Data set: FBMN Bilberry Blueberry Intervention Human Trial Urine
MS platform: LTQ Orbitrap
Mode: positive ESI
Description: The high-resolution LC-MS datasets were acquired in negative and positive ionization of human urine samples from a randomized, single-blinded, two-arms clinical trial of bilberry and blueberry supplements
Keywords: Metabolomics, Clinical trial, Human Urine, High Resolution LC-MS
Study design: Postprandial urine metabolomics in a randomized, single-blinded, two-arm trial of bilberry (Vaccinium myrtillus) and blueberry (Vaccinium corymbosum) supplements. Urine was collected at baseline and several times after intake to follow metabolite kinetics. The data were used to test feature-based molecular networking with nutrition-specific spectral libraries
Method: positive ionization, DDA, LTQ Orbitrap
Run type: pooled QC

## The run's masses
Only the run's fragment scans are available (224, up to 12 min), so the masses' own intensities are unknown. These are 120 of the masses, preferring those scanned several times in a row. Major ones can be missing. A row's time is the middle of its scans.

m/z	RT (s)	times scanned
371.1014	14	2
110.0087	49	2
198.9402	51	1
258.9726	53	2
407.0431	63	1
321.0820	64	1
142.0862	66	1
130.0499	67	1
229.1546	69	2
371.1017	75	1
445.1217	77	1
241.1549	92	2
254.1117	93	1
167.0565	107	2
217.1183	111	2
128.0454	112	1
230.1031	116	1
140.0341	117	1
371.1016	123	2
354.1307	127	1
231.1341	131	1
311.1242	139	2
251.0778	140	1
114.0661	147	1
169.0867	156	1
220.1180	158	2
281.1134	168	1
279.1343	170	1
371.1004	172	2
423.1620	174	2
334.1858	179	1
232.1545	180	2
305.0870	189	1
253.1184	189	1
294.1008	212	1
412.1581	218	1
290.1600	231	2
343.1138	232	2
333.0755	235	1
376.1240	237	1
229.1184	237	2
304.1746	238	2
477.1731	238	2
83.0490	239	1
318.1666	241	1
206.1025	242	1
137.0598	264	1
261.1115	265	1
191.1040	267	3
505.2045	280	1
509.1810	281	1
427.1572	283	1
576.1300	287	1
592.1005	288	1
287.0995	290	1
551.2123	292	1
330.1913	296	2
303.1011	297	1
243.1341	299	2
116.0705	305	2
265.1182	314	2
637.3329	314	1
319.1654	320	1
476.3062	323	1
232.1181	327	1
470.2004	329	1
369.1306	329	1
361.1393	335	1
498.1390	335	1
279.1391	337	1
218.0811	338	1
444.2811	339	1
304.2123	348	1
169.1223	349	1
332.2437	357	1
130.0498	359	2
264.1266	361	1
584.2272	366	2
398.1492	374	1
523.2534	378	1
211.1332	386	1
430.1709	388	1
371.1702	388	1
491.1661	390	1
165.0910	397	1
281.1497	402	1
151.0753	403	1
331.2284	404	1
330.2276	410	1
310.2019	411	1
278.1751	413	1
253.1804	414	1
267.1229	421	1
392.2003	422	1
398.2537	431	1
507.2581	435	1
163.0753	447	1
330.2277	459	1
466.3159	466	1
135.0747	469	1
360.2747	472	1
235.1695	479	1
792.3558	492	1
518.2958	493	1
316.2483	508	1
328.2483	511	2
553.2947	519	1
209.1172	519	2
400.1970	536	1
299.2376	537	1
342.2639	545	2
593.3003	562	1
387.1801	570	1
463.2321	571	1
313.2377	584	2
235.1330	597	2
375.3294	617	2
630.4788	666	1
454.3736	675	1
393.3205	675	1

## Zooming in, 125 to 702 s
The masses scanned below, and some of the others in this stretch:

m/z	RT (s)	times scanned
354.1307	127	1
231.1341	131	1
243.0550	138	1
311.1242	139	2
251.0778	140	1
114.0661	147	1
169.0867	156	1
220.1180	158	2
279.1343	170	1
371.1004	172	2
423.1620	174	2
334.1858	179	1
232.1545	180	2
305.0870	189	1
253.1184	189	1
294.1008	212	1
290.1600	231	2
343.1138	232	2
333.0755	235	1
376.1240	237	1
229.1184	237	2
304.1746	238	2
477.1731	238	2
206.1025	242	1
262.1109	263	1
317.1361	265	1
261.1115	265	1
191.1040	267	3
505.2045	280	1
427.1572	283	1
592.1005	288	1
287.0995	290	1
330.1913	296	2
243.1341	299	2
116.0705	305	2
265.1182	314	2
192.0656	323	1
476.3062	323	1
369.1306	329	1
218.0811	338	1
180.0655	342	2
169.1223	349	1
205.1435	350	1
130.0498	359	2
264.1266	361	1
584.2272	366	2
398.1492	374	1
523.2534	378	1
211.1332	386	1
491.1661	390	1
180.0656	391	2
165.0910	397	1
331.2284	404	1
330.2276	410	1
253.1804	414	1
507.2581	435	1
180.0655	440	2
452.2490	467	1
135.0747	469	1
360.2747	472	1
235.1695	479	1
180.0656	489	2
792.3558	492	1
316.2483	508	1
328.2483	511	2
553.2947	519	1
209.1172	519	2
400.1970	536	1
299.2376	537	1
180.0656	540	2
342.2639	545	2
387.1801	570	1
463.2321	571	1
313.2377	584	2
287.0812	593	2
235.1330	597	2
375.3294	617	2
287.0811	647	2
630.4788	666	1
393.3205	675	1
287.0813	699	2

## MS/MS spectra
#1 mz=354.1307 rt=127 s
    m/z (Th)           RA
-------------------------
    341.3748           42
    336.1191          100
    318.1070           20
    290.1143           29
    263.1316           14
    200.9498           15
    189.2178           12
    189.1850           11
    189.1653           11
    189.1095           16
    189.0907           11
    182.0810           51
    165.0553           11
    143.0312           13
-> Ion formula probably C15H20N3O7+. This scan alone may not settle the call. Confidence 0.76.
Peak assignments:
- m/z 336.1191 C15H18N3O6+ (loss of H2O)
- m/z 318.1070 C15H16N3O5+ (loss of 2 H2O)
- m/z 189.0907 C12H13O2+
- m/z 182.0810 C9H12NO3+

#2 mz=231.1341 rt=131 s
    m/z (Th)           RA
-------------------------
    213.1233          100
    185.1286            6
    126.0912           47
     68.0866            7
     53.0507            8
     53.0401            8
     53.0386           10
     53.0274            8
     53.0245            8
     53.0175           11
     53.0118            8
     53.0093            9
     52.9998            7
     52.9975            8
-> Ion formula probably C10H19N2O4+. Confidence 0.80.
Ranked candidates for C10H18N2O4 [M+H]+:
- CC(=O)NC1CN2CCC(O)C2C(O)C1O, p=0.14
- 2-amino-4-morpholin-4-yl-6,8-dioxabicyclo[3.2.1]octan-3-ol, NC1C2COC(O2)C(N2CCOCC2)C1O, p=0.04
- something else, p=0.82
Peak assignments:
- m/z 213.1233 C10H17N2O3+ (loss of H2O)
- m/z 185.1286 C9H17N2O2+ (loss of CH2O2)
- m/z 126.0912 C7H12NO+
- m/z 53.0386 C4H5+

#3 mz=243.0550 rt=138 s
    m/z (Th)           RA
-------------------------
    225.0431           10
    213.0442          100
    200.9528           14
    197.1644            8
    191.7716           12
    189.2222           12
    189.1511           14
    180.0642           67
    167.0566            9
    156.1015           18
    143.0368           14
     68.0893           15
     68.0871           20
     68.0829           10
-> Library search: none. Ranked ion formulas (unconfirmed): C8H11N4O3S+ 0.16. Neutral losses: H2O to 225.0431, CH2O to 213.0442.

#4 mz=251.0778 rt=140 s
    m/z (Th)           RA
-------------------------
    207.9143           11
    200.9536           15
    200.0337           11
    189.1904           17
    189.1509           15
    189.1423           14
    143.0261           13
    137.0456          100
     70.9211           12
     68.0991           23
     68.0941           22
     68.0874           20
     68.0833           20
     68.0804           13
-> The ion is C10H11N4O4+. This scan alone may not settle the call. Much of the strong signal is not assigned to this ion.

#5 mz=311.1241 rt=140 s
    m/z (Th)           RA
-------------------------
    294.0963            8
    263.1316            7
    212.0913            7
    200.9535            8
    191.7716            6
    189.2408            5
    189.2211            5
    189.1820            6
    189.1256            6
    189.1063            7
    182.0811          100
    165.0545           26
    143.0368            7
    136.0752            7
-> Tentatively Glutamyltyrosine, NC(CCC(=O)NC(Cc1ccc(O)cc1)C(=O)O)C(=O)O or a related isomer (C14H18N2O6, [M+H]+). Confidence 0.53. Class: Carboxylic acids and derivatives. This scan alone may not settle the call.
Ranked candidates for C14H18N2O6 [M+H]+:
- Glutamyltyrosine, NC(CCC(=O)NC(Cc1ccc(O)cc1)C(=O)O)C(=O)O, p=0.39
- alpha-Glutamyl-Tyrosine, NC(CCC(=O)O)C(=O)NC(Cc1ccc(O)cc1)C(=O)O, p=0.13
- something else, p=0.48
Peak assignments:
- m/z 294.0963 C14H16NO6+ (loss of NH3)
- m/z 212.0913 C10H14NO4+ (loss of C4H5NO2)
- m/z 182.0811 C9H12NO3+
- m/z 165.0545 C9H9O3+
- m/z 136.0752 C8H10NO+

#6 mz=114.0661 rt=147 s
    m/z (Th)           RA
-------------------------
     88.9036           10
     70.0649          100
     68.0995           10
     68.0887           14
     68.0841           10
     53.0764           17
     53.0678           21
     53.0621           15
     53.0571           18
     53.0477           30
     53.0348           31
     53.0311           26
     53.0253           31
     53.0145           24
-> C4H8N3O+; most likely C4H7N3O as [M+H]+. No structure assigned. Much of the strong signal is not assigned to this ion.

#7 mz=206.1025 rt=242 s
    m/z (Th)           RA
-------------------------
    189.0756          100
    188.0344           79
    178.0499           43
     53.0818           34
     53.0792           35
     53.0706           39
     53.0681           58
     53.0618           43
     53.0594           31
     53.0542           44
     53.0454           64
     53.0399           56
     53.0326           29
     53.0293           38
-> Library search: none. No confident formula. Neutral losses: NH3 to 189.0756.

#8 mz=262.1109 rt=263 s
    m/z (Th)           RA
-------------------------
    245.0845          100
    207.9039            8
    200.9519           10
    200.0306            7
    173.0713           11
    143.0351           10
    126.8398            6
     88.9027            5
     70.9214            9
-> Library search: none. Ranked ion formulas (unconfirmed): C11H20NO4S+ 0.13. Neutral losses: NH3 to 245.0845.

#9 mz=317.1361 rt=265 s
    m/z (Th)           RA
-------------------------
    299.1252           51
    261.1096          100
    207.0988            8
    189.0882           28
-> Ion formula probably C16H22NaO5+. Confidence 0.57.
Peak assignments:
- m/z 299.1252 C16H20NaO4+ (loss of H2O)
- m/z 261.1096 C13H18NaO4+ (loss of C3H4O)
- m/z 207.0988 C10H16NaO3+
- m/z 189.0882 C10H14NaO2+

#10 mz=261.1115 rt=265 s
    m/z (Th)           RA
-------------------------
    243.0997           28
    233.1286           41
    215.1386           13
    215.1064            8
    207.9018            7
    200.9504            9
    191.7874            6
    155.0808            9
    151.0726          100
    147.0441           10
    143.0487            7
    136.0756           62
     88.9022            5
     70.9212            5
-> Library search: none. No confident formula. Neutral losses: H2O to 243.0997.

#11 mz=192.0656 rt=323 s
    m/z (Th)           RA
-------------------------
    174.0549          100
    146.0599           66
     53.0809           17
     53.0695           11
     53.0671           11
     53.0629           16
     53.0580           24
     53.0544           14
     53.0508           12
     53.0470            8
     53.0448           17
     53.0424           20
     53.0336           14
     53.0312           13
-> C10H10NO3+; most likely C10H9NO3 as [M+H]+. No structure assigned. Much of the strong signal is not assigned to this ion.

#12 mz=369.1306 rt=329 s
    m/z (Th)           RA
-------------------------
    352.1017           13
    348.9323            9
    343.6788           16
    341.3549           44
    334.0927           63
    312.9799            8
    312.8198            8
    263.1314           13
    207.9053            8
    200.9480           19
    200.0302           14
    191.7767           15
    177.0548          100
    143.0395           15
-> Ion formula probably C16H21N2O8+. This scan alone may not settle the call.

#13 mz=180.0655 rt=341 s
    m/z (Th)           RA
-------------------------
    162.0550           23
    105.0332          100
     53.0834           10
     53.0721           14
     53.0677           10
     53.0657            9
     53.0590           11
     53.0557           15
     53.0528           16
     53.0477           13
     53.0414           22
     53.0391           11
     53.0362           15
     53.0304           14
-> Tentatively Hippuric acid, O=C(O)CNC(=O)c1ccccc1 or a related isomer (C9H9NO3, [M+H]+).

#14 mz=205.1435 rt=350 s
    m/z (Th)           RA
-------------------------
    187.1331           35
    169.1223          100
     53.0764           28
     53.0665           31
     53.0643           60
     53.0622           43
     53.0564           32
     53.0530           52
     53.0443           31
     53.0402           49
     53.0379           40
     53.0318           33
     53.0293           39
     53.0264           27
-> Ion formula probably C10H21O4+. Much of the strong signal is not assigned to this ion.

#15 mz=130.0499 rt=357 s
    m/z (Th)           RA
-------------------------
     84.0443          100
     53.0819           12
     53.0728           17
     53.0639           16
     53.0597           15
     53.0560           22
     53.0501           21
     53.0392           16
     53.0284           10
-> The ion is C5H8NO3+.

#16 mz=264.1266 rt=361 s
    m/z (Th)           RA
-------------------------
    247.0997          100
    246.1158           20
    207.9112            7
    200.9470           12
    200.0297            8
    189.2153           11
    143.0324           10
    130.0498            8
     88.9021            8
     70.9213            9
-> Ion formula probably C11H22NO4S+. This scan alone may not settle the call. Confidence 0.78.
Ranked candidates for C11H18O4S [M+NH4]+:
- COS(=O)(=O)CC12CCC(CC1=O)C2(C)C, p=0.25
- something else, p=0.75
Peak assignments:
- m/z 247.0997 C11H19O4S+ (loss of NH3)
- m/z 246.1158 C11H20NO3S+ (loss of H2O)
- m/z 130.0498 C5H8NO3+

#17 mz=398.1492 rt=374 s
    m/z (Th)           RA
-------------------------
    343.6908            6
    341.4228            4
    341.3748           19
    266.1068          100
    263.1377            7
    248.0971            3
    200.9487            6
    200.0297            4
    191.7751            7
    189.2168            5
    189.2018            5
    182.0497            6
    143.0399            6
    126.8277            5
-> Ion formula probably C16H24N5O5S+. Confidence 0.58.
Ranked candidates for C16H23N5O5S [M+H]+:
- 2-Methylthioribosyl-trans-zeatin, CSc1nc(NCC=C(C)CO)c2ncn(C3OC(CO)C(O)C3O)c2n1, p=0.32
- C=C(C)CC(O)N(SC)c1ncnc2c1ncn2C1OC(CO)C(O)C1O, p=0.04
- CSc1nc(NC(O)C=C(C)C)c2ncn(C3OC(CO)C(O)C3O)c2n1, p=0.03
- something else, p=0.61
Peak assignments:
- m/z 266.1068 C11H16N5OS+
- m/z 263.1377 C14H19N2O3+
- m/z 182.0497 C6H8N5S+

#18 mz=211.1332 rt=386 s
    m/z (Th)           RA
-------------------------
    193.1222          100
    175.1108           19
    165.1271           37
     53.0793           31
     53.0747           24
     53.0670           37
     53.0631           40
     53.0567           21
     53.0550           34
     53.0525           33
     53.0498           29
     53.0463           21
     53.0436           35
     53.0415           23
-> Ion formula probably C12H19O3+. Much of the strong signal is not assigned to this ion.

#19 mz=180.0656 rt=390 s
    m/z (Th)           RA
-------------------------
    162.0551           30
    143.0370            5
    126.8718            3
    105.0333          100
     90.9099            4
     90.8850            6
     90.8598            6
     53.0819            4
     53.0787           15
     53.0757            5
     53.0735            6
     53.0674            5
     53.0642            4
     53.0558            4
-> Tentatively Hippuric acid, O=C(O)CNC(=O)c1ccccc1 or a related isomer (C9H9NO3, [M+H]+). Confidence 0.68. Class: Benzene and substituted derivatives.
Ranked candidates for C9H9NO3 [M+H]+:
- Hippuric acid, O=C(O)CNC(=O)c1ccccc1, p=0.38
- something else, p=0.62
Peak assignments:
- m/z 162.0551 C9H8NO2+ (loss of H2O)
- m/z 105.0333 C7H5O+ (loss of C2H5NO2)

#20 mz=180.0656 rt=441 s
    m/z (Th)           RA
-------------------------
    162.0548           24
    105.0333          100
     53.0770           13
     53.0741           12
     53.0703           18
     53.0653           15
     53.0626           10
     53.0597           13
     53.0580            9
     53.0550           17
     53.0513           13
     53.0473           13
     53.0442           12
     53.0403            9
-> Tentatively Hippuric acid, O=C(O)CNC(=O)c1ccccc1 or a related isomer (C9H9NO3, [M+H]+).

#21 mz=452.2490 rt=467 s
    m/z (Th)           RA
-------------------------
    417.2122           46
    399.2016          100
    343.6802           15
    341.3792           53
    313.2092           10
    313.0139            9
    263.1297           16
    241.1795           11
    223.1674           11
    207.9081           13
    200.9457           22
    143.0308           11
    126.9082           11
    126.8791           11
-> Ion formula probably C20H38NO10+. This scan alone may not settle the call.

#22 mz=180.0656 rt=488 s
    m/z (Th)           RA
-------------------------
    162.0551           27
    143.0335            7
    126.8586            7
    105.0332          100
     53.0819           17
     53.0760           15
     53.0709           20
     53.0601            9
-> Tentatively Hippuric acid, O=C(O)CNC(=O)c1ccccc1 or a related isomer (C9H9NO3, [M+H]+). Confidence 0.67.
Ranked candidates for C9H9NO3 [M+H]+:
- Hippuric acid, O=C(O)CNC(=O)c1ccccc1, p=0.37
- something else, p=0.63
Peak assignments:
- m/z 162.0551 C9H8NO2+ (loss of H2O)
- m/z 105.0332 C7H5O+ (loss of C2H5NO2)

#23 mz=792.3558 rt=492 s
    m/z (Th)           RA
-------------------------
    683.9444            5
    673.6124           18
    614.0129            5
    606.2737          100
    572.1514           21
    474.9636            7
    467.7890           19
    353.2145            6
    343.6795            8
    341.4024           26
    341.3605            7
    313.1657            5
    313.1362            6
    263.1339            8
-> Ion formula probably C40H54N7O6S2+. Confidence 0.57.
Ranked candidates for C40H53N7O6S2 [M+H]+:
- CN(Cc1csc(C(C)(C)O)n1)C(=O)NC(CCN1CCOCC1)C(=O)NC(CCC(Cc1ccccc1)NC(=O)OCc1cncs1)Cc1ccccc1, p=0.45
- something else, p=0.55
Peak assignments:
- m/z 606.2737 C32H40N5O5S+
- m/z 263.1339 C9H19N4O5+

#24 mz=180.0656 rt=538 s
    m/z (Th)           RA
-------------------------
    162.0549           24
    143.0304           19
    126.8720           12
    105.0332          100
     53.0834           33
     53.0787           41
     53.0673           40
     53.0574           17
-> Tentatively Hippuric acid, O=C(O)CNC(=O)c1ccccc1 or a related isomer (C9H9NO3, [M+H]+). Much of the strong signal is not assigned to this ion.

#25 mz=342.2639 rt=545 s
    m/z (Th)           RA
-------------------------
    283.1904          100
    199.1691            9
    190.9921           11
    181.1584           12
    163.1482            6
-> The ion is C19H36NO4+. This scan alone may not settle the call. Confidence 0.92.
Peak assignments:
- m/z 283.1904 C16H27O4+ (loss of C3H9N)
- m/z 199.1691 C12H23O2+
- m/z 181.1584 C12H21O+
- m/z 163.1482 C12H19+

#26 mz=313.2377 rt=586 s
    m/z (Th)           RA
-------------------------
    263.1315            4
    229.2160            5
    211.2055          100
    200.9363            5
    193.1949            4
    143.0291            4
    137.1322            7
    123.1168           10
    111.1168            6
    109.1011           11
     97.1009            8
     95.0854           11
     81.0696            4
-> C18H33O4+; most likely C18H32O4 as [M+H]+. No structure assigned. Confidence 0.77.
Peak assignments:
- m/z 229.2160 C14H29O2+ (loss of C4H4O2)
- m/z 211.2055 C14H27O+
- m/z 137.1322 C10H17+
- m/z 123.1168 C9H15+
- m/z 111.1168 C8H15+
- m/z 109.1011 C8H13+
- m/z 97.1009 C7H13+
- m/z 95.0854 C7H11+
- m/z 81.0696 C6H9+

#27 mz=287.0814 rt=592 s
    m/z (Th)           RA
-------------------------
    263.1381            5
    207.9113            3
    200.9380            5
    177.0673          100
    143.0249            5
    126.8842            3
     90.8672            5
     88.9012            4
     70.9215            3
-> Ion formula probably C9H21O6P2+. This scan alone may not settle the call. Confidence 0.72.
Ranked candidates for C9H20O6P2 [M+H]+:
- CCC1(COP(C)(=O)OC)COP(C)(=O)OC1, p=0.29
- something else, p=0.71
Peak assignments:
- m/z 177.0673 C7H14O3P+

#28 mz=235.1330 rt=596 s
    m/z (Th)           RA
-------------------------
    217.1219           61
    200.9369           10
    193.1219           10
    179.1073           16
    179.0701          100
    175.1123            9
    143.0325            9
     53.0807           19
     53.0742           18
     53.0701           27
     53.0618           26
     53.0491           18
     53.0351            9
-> C14H19O3+; most likely C14H18O3 as [M+H]+. No structure assigned.

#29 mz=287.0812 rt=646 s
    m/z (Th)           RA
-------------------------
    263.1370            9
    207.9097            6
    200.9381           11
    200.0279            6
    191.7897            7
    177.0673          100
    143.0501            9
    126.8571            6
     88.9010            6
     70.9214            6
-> Ion formula probably C9H21O6P2+. This scan alone may not settle the call. Confidence 0.73.
Ranked candidates for C9H20O6P2 [M+H]+:
- CCC1(COP(C)(=O)OC)COP(C)(=O)OC1, p=0.29
- something else, p=0.71
Peak assignments:
- m/z 177.0673 C7H14O3P+

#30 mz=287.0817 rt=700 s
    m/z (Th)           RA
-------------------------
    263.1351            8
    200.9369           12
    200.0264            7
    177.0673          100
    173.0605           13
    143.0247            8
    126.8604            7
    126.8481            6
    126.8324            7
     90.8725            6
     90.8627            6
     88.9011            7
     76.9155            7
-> Ion formula probably C9H21O6P2+. This scan alone may not settle the call. Confidence 0.71.
Ranked candidates for C9H20O6P2 [M+H]+:
- CCC1(COP(C)(=O)OC)COP(C)(=O)OC1, p=0.29
- something else, p=0.71
Peak assignments:
- m/z 177.0673 C7H14O3P+

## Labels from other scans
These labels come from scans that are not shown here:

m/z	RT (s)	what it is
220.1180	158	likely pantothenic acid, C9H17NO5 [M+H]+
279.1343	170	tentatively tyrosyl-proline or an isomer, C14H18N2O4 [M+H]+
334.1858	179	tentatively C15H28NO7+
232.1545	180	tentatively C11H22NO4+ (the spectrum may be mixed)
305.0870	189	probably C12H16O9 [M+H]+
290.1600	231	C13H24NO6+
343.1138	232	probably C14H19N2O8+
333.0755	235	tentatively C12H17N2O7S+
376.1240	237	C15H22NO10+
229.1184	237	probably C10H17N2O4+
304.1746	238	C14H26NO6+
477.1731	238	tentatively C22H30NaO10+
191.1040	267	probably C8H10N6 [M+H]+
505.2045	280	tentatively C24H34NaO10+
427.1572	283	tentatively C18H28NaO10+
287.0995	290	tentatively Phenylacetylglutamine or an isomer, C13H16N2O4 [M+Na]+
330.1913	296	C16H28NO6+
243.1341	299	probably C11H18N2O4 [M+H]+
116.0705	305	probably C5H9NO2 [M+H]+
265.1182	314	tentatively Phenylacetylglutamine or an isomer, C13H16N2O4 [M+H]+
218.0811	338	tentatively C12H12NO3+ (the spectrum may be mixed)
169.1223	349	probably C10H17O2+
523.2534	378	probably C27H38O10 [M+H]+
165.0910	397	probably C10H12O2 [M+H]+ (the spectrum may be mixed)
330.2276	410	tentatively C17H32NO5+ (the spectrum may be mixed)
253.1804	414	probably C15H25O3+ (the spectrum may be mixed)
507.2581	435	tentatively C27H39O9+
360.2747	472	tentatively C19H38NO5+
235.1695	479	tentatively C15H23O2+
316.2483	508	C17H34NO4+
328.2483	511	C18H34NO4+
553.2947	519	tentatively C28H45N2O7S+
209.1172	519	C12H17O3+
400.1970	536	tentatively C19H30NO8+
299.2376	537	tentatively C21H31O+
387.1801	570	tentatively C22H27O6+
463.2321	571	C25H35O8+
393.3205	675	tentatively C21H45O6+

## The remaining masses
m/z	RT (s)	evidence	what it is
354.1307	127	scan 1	tentatively C15H20N3O7+
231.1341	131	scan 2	tentatively C10H19N2O4+
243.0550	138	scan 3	unlabelled
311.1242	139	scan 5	tentatively Glutamyltyrosine or an isomer, C14H18N2O6 [M+H]+
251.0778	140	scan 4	probably C10H11N4O4+ (the spectrum may be mixed)
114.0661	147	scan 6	probably C4H7N3O [M+H]+ (the spectrum may be mixed)
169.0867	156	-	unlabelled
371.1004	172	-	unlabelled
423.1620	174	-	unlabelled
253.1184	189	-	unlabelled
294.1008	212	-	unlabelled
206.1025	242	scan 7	unlabelled
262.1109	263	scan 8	unlabelled
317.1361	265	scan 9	tentatively C16H22NaO5+
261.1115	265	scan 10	unlabelled
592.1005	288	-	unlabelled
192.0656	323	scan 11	probably C10H9NO3 [M+H]+ (the spectrum may be mixed)
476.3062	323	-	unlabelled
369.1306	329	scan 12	tentatively C16H21N2O8+
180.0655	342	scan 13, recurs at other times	tentatively Hippuric acid or an isomer, C9H9NO3 [M+H]+ (perhaps background, or a peak's tail)
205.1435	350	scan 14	tentatively C10H21O4+ (the spectrum may be mixed)
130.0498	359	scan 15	probably C5H8NO3+
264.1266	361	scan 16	tentatively C11H22NO4S+
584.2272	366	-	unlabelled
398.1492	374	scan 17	tentatively C16H24N5O5S+
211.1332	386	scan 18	tentatively C12H19O3+ (the spectrum may be mixed)
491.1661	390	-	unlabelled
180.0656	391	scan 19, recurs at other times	tentatively Hippuric acid or an isomer, C9H9NO3 [M+H]+ (perhaps background, or a peak's tail)
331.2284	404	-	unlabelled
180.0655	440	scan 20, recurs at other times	tentatively Hippuric acid or an isomer, C9H9NO3 [M+H]+ (perhaps background, or a peak's tail)
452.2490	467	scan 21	tentatively C20H38NO10+
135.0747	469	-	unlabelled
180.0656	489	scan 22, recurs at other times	tentatively Hippuric acid or an isomer, C9H9NO3 [M+H]+ (perhaps background, or a peak's tail)
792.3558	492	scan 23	tentatively C40H54N7O6S2+
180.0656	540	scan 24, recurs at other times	tentatively Hippuric acid or an isomer, C9H9NO3 [M+H]+ (the spectrum may be mixed) (perhaps background, or a peak's tail)
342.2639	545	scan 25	probably C19H36NO4+
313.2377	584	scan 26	probably C18H32O4 [M+H]+
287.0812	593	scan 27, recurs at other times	tentatively C9H21O6P2+ (perhaps background, or a peak's tail)
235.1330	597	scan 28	probably C14H18O3 [M+H]+
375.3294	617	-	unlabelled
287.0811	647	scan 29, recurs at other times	tentatively C9H21O6P2+ (perhaps background, or a peak's tail)
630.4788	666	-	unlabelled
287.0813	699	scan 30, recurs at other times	tentatively C9H21O6P2+ (perhaps background, or a peak's tail)